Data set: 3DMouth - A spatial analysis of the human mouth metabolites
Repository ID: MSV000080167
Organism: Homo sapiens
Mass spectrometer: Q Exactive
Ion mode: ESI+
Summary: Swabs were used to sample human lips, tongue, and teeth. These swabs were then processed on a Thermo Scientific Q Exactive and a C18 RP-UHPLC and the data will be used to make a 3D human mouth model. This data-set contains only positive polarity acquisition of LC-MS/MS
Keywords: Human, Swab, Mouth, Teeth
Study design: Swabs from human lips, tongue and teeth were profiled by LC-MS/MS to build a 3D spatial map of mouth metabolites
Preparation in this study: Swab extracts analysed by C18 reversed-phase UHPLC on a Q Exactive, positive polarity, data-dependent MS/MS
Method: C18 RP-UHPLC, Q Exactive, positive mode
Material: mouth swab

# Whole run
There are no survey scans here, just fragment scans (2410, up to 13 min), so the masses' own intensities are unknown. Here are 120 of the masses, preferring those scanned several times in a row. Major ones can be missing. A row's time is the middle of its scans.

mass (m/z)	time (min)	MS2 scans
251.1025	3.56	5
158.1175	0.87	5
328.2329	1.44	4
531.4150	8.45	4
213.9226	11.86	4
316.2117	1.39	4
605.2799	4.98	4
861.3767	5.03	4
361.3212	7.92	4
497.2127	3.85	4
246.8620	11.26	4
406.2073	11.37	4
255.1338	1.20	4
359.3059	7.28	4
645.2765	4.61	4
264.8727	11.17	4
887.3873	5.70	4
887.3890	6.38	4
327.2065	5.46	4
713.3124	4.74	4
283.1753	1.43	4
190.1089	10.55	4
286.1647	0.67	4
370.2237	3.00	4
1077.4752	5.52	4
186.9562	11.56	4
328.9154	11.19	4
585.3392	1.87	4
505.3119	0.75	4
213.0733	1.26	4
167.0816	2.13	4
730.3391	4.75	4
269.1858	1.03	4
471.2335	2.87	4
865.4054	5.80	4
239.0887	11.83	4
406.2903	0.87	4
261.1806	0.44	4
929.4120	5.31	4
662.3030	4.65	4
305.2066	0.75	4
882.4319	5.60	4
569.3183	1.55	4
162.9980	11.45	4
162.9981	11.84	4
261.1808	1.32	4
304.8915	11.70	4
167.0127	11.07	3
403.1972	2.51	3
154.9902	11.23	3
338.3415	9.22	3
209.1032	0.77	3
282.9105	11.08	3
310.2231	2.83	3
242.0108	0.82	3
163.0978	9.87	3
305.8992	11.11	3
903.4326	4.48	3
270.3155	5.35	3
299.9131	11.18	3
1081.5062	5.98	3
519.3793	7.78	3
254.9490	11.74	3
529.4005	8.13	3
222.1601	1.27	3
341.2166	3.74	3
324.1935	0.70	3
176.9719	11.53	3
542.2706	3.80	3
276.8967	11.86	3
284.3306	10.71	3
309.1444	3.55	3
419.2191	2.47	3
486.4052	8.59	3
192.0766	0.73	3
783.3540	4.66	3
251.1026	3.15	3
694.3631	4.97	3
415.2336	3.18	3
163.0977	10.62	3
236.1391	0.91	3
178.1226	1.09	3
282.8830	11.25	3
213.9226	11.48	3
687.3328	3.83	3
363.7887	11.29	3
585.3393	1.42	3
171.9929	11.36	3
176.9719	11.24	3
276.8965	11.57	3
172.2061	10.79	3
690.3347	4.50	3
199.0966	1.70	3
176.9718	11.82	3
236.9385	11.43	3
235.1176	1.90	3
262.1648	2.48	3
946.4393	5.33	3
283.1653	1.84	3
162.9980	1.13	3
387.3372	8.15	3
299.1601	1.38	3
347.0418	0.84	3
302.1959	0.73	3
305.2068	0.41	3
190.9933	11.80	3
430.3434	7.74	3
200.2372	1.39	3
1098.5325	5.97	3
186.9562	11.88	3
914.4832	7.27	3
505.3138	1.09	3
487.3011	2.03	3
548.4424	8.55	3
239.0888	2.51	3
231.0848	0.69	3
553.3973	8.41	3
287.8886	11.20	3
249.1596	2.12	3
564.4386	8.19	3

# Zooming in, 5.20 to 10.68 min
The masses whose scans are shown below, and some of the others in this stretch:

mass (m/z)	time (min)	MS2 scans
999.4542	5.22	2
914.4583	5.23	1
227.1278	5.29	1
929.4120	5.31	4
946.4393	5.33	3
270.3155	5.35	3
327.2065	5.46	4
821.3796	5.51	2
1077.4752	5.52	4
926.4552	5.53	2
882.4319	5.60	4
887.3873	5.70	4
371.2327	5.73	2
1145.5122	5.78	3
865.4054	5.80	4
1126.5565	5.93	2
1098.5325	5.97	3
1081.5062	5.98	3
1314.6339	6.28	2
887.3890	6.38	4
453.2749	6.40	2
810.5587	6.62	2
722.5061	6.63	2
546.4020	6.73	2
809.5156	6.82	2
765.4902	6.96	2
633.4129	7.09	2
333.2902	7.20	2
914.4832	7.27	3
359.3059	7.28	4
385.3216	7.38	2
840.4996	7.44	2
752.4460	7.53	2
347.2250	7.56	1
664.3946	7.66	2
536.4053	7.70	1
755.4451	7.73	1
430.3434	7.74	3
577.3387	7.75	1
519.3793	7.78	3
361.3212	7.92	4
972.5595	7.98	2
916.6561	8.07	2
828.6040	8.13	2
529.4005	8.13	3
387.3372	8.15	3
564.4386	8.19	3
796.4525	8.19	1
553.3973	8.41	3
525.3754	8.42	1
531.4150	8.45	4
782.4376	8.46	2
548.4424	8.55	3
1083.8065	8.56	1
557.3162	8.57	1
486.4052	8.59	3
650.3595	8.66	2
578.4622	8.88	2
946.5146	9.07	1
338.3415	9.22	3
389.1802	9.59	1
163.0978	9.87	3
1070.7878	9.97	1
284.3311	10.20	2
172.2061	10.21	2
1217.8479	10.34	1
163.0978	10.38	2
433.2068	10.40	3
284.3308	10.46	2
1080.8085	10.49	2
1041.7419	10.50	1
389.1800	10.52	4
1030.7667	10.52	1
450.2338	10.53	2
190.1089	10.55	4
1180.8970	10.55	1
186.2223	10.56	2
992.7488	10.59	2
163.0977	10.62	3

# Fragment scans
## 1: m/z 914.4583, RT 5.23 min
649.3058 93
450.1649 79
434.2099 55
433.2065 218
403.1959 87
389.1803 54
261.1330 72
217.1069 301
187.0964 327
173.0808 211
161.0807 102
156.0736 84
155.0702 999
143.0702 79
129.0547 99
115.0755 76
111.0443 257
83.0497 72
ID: Ion C41H72NO21+, likely [M+NH4]+ of C41H68O21; structure open. (p = 0.90).
Assigned peaks:
- 83.0497 C5H7O+
- 111.0443 C6H7O2+
- 115.0755 C6H11O2+
- 129.0547 C6H9O3+
- 143.0702 C7H11O3+
- 161.0807 C7H13O4+
- 187.0964 C9H15O4+
- 217.1069 C10H17O5+
- 261.1330 C12H21O6+
- 389.1803 C18H29O9+
- 403.1959 C19H31O9+
- 433.2065 C20H33O10+
- 450.1649 C18H28NO12+
- 649.3058 C30H49O15+

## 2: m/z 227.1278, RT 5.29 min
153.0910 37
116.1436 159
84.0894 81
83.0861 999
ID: [M+H]+ of C12H18O4; best candidate, uncertain: 1,6-Bis(acryloyloxy)hexane, C=CC(=O)OCCCCCCOC(=O)C=C. (p = 0.62).
Assigned peaks:
- 83.0861 C6H11+ loss of C6H8O4
Candidates for C12H18O4 [M+H]+, with the chance of each:
- 1,6-Bis(acryloyloxy)hexane, C=CC(=O)OCCCCCCOC(=O)C=C (62%)
- none of these (38%)

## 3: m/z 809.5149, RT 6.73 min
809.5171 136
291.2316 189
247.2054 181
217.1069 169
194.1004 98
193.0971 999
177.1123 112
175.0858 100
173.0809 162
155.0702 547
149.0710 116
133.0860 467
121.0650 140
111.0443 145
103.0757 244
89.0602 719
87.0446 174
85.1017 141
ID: Low-mass fragments fit 89.0602 C4H9O2+, 87.0446 C4H7O2+, 85.1017 C6H13+. Often a marker: 89.0602 (polyethylene glycol unit); isomers are possible.

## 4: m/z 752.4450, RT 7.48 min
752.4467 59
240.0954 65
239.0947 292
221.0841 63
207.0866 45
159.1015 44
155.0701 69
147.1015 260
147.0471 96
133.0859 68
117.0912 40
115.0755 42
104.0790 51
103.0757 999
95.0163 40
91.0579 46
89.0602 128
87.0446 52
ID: Low-mass fragments fit 89.0602 C4H9O2+, 87.0446 C4H7O2+.

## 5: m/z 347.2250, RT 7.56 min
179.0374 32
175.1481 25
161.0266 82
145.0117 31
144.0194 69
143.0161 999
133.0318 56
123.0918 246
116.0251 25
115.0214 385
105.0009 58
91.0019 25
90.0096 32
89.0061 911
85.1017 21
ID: Tentatively 3-(3-dodecoxy-3-oxopropyl)sulfanylpropanoic acid, CCCCCCCCCCCCOC(=O)CCSCCC(=O)O or a related isomer (C18H34O4S, [M+H]+). (p = 0.61).
Assigned peaks:
- 89.0061 C3H5OS+
- 105.0009 C3H5O2S+
- 115.0214 C5H7OS+
- 133.0318 C5H9O2S+
- 143.0161 C6H7O2S+
- 161.0266 C6H9O3S+ loss of C12H26O

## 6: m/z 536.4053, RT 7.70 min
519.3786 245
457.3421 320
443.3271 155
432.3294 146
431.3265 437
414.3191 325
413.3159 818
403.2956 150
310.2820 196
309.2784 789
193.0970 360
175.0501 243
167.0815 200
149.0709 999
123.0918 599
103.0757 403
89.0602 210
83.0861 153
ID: Neutral losses: NH3 to 519.3786. Low-mass fragments fit 123.0918 C7H11N2+, 89.0602 C4H9O2+, 83.0861 C6H11+. Often a marker: 89.0602 (polyethylene glycol unit); isomers are possible. Formula candidates: C28H55N3NaO5+ 0.08.

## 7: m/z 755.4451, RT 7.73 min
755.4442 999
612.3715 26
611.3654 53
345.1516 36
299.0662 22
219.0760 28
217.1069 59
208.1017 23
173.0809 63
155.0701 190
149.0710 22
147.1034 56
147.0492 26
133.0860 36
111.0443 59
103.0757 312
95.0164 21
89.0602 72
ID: Low-mass fragments fit 89.0602 C4H9O2+. Often a marker: 89.0602 (polyethylene glycol unit); isomers are possible.

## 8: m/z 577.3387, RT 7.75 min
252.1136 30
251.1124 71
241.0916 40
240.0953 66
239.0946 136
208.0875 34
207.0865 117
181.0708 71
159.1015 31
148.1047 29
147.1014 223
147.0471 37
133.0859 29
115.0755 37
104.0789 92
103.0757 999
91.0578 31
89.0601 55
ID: Low-mass fragments fit 89.0601 C4H9O2+. Formula candidates: C29H53O9S+ 0.09.

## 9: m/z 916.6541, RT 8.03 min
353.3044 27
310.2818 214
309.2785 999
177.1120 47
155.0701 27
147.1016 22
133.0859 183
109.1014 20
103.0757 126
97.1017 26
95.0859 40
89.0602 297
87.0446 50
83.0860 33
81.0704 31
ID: [M+NH4]+ of C46H90O16; probably CCCCCCCCC=CCCCCCCCC(=O)OCCOCCOCCOCCOCCOCCOCCOCCOCCOCCOCCOCCOCCOCCO or a near isomer. (p = 0.73).
Assigned peaks:
- 87.0446 C4H7O2+
- 89.0602 C4H9O2+
- 103.0757 C5H11O2+
- 133.0859 C6H13O3+
- 177.1120 C8H17O4+
- 309.2785 C20H37O2+

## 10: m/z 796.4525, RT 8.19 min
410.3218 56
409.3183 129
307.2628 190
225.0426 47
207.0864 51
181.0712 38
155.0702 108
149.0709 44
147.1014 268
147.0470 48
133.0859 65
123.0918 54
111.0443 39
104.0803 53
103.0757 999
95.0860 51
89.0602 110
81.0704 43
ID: Low-mass fragments fit 123.0918 C7H11N2+, 95.0860 C7H11+, 89.0602 C4H9O2+.

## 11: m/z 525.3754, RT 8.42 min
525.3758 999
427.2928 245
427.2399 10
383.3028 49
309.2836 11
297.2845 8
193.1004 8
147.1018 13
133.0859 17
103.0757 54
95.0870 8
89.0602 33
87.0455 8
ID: Best ion formula, uncertain: C28H54NaO7+.

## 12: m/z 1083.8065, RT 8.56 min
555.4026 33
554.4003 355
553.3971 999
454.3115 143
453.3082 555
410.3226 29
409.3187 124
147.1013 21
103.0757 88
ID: Ion formula C64H108N4NaO8+; adduct and structure open. This ion alone may not settle the call. Much of the strong signal is not assigned to this ion.

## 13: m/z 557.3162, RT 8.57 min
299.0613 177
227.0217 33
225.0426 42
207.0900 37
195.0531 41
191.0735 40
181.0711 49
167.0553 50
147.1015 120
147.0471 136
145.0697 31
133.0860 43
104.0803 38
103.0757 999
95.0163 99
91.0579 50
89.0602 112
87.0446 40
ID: Low-mass fragments fit 89.0602 C4H9O2+. Formula candidates: C29H49O8S+ 0.20.

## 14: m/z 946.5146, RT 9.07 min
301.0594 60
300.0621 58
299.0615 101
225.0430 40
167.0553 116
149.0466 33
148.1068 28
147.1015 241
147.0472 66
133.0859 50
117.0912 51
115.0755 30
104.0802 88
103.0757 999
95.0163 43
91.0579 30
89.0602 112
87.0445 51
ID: Low-mass fragments fit 89.0602 C4H9O2+, 87.0445 C4H7O2+.

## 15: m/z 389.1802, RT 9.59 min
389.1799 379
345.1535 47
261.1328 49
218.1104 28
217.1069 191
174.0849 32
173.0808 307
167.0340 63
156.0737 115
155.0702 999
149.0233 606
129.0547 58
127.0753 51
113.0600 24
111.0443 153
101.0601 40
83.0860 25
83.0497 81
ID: [M+H]+ of C18H28O9; best candidate, uncertain: 1,4,7,14,17-pentaoxacyclotricosane-8,13,18,23-tetrone, O=C1CCCCC(=O)OCCOC(=O)CCCCC(=O)OCCOCCO1. (p = 0.65).
Assigned peaks:
- 83.0497 C5H7O+
- 111.0443 C6H7O2+
- 127.0753 C7H11O2+
- 129.0547 C6H9O3+
- 149.0233 C8H5O3+
- 167.0340 C8H7O4+
- 217.1069 C10H17O5+ loss of C8H12O4
- 261.1328 C12H21O6+ loss of C6H8O3
- 345.1535 C16H25O8+ loss of C2H4O
- 389.1799 precursor
Candidates for C18H28O9 [M+H]+, with the chance of each:
- 1,4,7,14,17-pentaoxacyclotricosane-8,13,18,23-tetrone, O=C1CCCCC(=O)OCCOC(=O)CCCCC(=O)OCCOCCO1 (65%)
- none of these (35%)

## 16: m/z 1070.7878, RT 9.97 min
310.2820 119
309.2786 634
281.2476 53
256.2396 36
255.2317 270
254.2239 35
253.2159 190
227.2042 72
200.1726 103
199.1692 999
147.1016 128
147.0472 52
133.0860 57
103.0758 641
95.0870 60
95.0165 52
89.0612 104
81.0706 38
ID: Low-mass fragments fit 95.0870 C7H11+, 89.0612 C4H9O2+.

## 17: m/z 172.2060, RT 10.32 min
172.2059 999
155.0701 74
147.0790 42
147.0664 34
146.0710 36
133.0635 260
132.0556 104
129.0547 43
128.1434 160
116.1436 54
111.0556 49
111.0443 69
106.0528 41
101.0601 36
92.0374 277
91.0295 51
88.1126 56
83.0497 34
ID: Best ion formula, uncertain: C11H26N+. The call may need more than this one scan.

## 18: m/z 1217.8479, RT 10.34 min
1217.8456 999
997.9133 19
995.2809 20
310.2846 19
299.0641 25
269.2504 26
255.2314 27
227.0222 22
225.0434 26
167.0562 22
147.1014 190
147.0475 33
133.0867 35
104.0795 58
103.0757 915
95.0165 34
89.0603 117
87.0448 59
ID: Low-mass fragments fit 89.0603 C4H9O2+, 87.0448 C4H7O2+.

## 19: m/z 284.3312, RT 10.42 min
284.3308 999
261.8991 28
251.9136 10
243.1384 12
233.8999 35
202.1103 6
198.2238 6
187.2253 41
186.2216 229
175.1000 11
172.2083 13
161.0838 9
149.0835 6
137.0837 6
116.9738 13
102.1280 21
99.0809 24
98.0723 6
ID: Best ion formula, uncertain: C19H42N+. This scan alone may not settle the call. (p = 0.80).
Assigned peaks:
- 102.1280 C6H16N+ loss of C13H26
- 186.2216 C12H28N+ loss of C7H14
- 284.3308 precursor

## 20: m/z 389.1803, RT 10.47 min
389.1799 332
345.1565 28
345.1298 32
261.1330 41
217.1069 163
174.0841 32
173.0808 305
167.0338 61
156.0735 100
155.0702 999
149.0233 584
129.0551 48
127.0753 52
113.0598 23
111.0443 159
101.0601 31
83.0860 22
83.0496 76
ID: [M+H]+ of C18H28O9; best candidate, uncertain: 1,4,7,14,17-pentaoxacyclotricosane-8,13,18,23-tetrone, O=C1CCCCC(=O)OCCOC(=O)CCCCC(=O)OCCOCCO1. (p = 0.65).
Assigned peaks:
- 83.0496 C5H7O+
- 111.0443 C6H7O2+
- 127.0753 C7H11O2+
- 129.0551 C6H9O3+
- 149.0233 C8H5O3+
- 167.0338 C8H7O4+
- 217.1069 C10H17O5+ loss of C8H12O4
- 261.1330 C12H21O6+ loss of C6H8O3
- 389.1799 precursor
Candidates for C18H28O9 [M+H]+, with the chance of each:
- 1,4,7,14,17-pentaoxacyclotricosane-8,13,18,23-tetrone, O=C1CCCCC(=O)OCCOC(=O)CCCCC(=O)OCCOCCO1 (65%)
- none of these (35%)

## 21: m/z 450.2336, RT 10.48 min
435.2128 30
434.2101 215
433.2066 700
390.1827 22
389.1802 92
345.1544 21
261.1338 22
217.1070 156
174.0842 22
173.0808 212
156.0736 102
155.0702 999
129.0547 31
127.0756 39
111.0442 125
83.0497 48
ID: [M+NH4]+ of C20H32O10, probably 1,4,7,14,17,20-hexaoxacyclohexacosane-8,13,21,26-tetrone, O=C1CCCCC(=O)OCCOCCOC(=O)CCCCC(=O)OCCOCCO1. (p = 0.74). Likely class: Carboxylic acids and derivatives.
Assigned peaks:
- 83.0497 C5H7O+
- 111.0442 C6H7O2+
- 217.1070 C10H17O5+
- 389.1802 C18H29O9+ loss of C2H7NO
- 433.2066 C20H33O10+ loss of NH3
Candidates for C20H32O10 [M+NH4]+, with the chance of each:
- 1,4,7,14,17,20-hexaoxacyclohexacosane-8,13,21,26-tetrone, O=C1CCCCC(=O)OCCOCCOC(=O)CCCCC(=O)OCCOCCO1 (74%)
- none of these (26%)

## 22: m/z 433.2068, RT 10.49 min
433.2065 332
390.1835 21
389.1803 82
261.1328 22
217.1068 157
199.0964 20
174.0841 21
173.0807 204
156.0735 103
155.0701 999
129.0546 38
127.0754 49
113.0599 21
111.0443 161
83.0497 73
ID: [M+H]+ of C20H32O10; best candidate, uncertain: 1,4,7,14,17,20-hexaoxacyclohexacosane-8,13,21,26-tetrone, O=C1CCCCC(=O)OCCOCCOC(=O)CCCCC(=O)OCCOCCO1. (p = 0.67). Likely class: Carboxylic acids and derivatives.
Assigned peaks:
- 83.0497 C5H7O+
- 111.0443 C6H7O2+
- 127.0754 C7H11O2+
- 217.1068 C10H17O5+
- 389.1803 C18H29O9+ loss of C2H4O
- 433.2065 precursor
Candidates for C20H32O10 [M+H]+, with the chance of each:
- 1,4,7,14,17,20-hexaoxacyclohexacosane-8,13,21,26-tetrone, O=C1CCCCC(=O)OCCOCCOC(=O)CCCCC(=O)OCCOCCO1 (67%)
- none of these (33%)

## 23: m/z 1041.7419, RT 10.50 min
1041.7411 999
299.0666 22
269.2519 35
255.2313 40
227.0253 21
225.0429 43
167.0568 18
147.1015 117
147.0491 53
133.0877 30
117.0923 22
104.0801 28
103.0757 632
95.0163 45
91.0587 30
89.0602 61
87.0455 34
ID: Low-mass fragments fit 89.0602 C4H9O2+, 87.0455 C4H7O2+.

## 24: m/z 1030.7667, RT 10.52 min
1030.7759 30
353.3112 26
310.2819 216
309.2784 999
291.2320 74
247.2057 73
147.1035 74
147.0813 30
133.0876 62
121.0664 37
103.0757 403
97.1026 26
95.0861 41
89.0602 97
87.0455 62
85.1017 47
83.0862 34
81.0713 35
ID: Low-mass fragments fit 89.0602 C4H9O2+, 87.0455 C4H7O2+.

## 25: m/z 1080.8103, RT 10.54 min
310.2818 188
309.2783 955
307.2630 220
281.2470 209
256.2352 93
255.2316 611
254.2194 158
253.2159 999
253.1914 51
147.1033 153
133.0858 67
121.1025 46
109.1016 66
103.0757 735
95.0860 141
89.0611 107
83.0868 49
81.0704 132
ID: Low-mass fragments fit 109.1016 C8H13+, 95.0860 C7H11+, 89.0611 C4H9O2+, 81.0704 C6H9+.

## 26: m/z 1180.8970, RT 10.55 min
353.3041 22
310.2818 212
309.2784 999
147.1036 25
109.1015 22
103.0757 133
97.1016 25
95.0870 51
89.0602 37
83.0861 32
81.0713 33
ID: Best ion formula, uncertain: C64H126NO17+. (p = 0.57).
Assigned peaks:
- 95.0870 C7H11+
- 103.0757 C5H11O2+
- 309.2784 C20H37O2+
Candidates for C64H122O17 [M+NH4]+, with the chance of each:
- CCCCCCCCC=CCCCCCCCC(=O)OCCOCCOCCOCCOCCOCCOCCOCCOCCOCCOCCOCCOCCOCCOC(=O)CCCCCCCC=CCCCCCCCC (in silico) (17%)
- none of these (83%)

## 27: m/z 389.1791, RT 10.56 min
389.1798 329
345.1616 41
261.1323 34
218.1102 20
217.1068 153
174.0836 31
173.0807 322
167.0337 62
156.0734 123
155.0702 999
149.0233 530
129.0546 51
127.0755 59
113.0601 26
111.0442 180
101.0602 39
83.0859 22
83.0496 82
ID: [M+H]+ of C18H28O9; best candidate, uncertain: 1,4,7,14,17-pentaoxacyclotricosane-8,13,18,23-tetrone, O=C1CCCCC(=O)OCCOC(=O)CCCCC(=O)OCCOCCO1. (p = 0.65).
Assigned peaks:
- 83.0496 C5H7O+
- 111.0442 C6H7O2+
- 127.0755 C7H11O2+
- 129.0546 C6H9O3+
- 149.0233 C8H5O3+
- 167.0337 C8H7O4+
- 217.1068 C10H17O5+ loss of C8H12O4
- 389.1798 precursor
Candidates for C18H28O9 [M+H]+, with the chance of each:
- 1,4,7,14,17-pentaoxacyclotricosane-8,13,18,23-tetrone, O=C1CCCCC(=O)OCCOC(=O)CCCCC(=O)OCCOCCO1 (65%)
- none of these (35%)

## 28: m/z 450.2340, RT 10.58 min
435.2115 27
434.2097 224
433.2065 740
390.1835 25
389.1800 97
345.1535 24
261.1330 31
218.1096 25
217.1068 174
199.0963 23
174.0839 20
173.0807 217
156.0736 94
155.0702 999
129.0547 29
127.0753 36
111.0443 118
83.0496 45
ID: [M+NH4]+ of C20H32O10, probably 1,4,7,14,17,20-hexaoxacyclohexacosane-8,13,21,26-tetrone, O=C1CCCCC(=O)OCCOCCOC(=O)CCCCC(=O)OCCOCCO1. (p = 0.74).
Assigned peaks:
- 83.0496 C5H7O+
- 111.0443 C6H7O2+
- 217.1068 C10H17O5+
- 389.1800 C18H29O9+ loss of C2H7NO
- 433.2065 C20H33O10+ loss of NH3
Candidates for C20H32O10 [M+NH4]+, with the chance of each:
- 1,4,7,14,17,20-hexaoxacyclohexacosane-8,13,21,26-tetrone, O=C1CCCCC(=O)OCCOCCOC(=O)CCCCC(=O)OCCOCCO1 (74%)
- none of these (26%)

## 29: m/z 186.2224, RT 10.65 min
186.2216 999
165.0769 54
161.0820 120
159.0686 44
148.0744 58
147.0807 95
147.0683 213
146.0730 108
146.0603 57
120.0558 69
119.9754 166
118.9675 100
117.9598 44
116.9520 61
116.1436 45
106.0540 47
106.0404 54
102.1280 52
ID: Best ion formula, uncertain: C12H28N+. Possibly formed in the source.

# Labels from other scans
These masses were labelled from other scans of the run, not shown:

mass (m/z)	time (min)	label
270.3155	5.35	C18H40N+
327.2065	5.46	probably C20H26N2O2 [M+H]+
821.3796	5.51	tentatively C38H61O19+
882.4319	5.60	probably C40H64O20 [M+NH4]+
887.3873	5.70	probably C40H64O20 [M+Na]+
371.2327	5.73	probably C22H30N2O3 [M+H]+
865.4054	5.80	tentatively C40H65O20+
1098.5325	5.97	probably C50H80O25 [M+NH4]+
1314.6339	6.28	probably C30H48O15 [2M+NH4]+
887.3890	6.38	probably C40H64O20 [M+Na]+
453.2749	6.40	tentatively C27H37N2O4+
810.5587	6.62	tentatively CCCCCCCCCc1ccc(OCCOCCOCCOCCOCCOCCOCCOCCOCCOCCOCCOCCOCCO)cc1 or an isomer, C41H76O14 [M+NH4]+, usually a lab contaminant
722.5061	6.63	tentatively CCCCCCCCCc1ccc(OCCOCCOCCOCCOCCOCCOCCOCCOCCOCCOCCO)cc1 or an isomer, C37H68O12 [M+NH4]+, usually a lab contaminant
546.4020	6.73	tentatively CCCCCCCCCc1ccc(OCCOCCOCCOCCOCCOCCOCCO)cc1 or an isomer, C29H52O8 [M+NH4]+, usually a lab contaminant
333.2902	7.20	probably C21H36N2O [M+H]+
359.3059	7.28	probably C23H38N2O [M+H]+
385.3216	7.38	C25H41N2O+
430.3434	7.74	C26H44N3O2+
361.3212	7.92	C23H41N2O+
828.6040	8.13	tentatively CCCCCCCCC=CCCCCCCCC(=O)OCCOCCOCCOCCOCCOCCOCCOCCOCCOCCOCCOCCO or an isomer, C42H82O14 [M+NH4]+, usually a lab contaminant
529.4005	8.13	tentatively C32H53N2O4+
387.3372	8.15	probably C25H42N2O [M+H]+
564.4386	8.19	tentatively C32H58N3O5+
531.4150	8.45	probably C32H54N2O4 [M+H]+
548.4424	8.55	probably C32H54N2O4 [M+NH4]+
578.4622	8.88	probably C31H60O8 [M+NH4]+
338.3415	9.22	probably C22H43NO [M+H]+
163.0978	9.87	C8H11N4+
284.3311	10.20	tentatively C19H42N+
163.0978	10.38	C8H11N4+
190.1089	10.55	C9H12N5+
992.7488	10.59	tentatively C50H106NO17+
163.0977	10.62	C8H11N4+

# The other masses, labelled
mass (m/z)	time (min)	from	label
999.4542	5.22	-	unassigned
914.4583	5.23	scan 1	probably C41H68O21 [M+NH4]+
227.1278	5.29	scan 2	tentatively 1,6-Bis(acryloyloxy)hexane, C12H18O4 [M+H]+, usually a lab contaminant
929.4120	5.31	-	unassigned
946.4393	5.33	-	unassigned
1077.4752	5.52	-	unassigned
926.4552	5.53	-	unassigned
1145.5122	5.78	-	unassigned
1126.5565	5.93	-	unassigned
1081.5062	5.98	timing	probably [M+H]+ of the molecule that gives 1098.5325 (C50H80O25)
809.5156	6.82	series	probably a PEG-type polymer or detergent, one of a series with steps of C2H4O
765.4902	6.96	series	probably a PEG-type polymer or detergent, one of a series with steps of C2H4O
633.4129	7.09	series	probably a PEG-type polymer or detergent, one of a series with steps of C2H4O
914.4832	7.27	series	probably a PEG-type polymer or detergent, one of a series with steps of C2H4O
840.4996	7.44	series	probably a PEG-type polymer or detergent, one of a series with steps of C2H4O
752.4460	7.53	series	probably a PEG-type polymer or detergent, one of a series with steps of C2H4O
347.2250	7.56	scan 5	tentatively 3-(3-dodecoxy-3-oxopropyl)sulfanylpropanoic acid or an isomer, C18H34O4S [M+H]+, usually a lab contaminant
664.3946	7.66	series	probably a PEG-type polymer or detergent, one of a series with steps of C2H4O
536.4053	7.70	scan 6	unassigned
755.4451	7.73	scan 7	unassigned
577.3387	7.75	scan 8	unassigned
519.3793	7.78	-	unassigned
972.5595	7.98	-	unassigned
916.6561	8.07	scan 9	likely CCCCCCCCC=CCCCCCCCC(=O)OCCOCCOCCOCCOCCOCCOCCOCCOCCOCCOCCOCCOCCOCCO or an isomer, C46H90O16 [M+NH4]+, usually a lab contaminant
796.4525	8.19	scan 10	unassigned
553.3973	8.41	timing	probably [M+Na]+ of the molecule that gives 531.4150 (C32H54N2O4)
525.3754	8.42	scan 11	tentatively C28H54NaO7+
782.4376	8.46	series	probably a PEG-type polymer or detergent, one of a series with steps of C2H4O
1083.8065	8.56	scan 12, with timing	probably [2M+Na]+ of the molecule that gives 548.4424 (C32H54N2O4)
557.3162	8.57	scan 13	unassigned
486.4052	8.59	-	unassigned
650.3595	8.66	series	probably a PEG-type polymer or detergent, one of a series with steps of C2H4O
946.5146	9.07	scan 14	unassigned
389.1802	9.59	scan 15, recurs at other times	tentatively 1,4,7,14,17-pentaoxacyclotricosane-8,13,18,23-tetrone, C18H28O9 [M+H]+, usually a lab contaminant (perhaps background, or a peak's tail)
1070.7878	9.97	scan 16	unassigned
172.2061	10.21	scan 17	tentatively C11H26N+
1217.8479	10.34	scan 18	unassigned
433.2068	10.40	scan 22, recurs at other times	tentatively 1,4,7,14,17,20-hexaoxacyclohexacosane-8,13,21,26-tetrone, C20H32O10 [M+H]+, usually a lab contaminant (perhaps background, or a peak's tail)
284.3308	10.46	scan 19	tentatively C19H42N+
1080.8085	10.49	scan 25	unassigned
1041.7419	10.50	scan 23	unassigned
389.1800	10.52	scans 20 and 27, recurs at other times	tentatively 1,4,7,14,17-pentaoxacyclotricosane-8,13,18,23-tetrone, C18H28O9 [M+H]+, usually a lab contaminant (perhaps background, or a peak's tail)
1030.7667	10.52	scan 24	unassigned
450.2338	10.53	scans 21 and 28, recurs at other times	likely 1,4,7,14,17,20-hexaoxacyclohexacosane-8,13,21,26-tetrone, C20H32O10 [M+NH4]+, usually a lab contaminant (perhaps background, or a peak's tail)
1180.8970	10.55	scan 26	tentatively C64H126NO17+
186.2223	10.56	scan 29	tentatively C12H28N+

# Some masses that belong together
- At 5.97 min, 2 masses probably come from one molecule, C50H80O25: 1098.5325 [M+NH4]+ and 1081.5062 [M+H]+.
- At 8.45 min, 2 masses probably come from one molecule, C32H54N2O4: 531.4150 [M+H]+ and 553.3973 [M+Na]+.
- At 8.55 min, 2 masses probably come from one molecule, C32H54N2O4: 548.4424 [M+NH4]+ and 1083.8065 [2M+Na]+.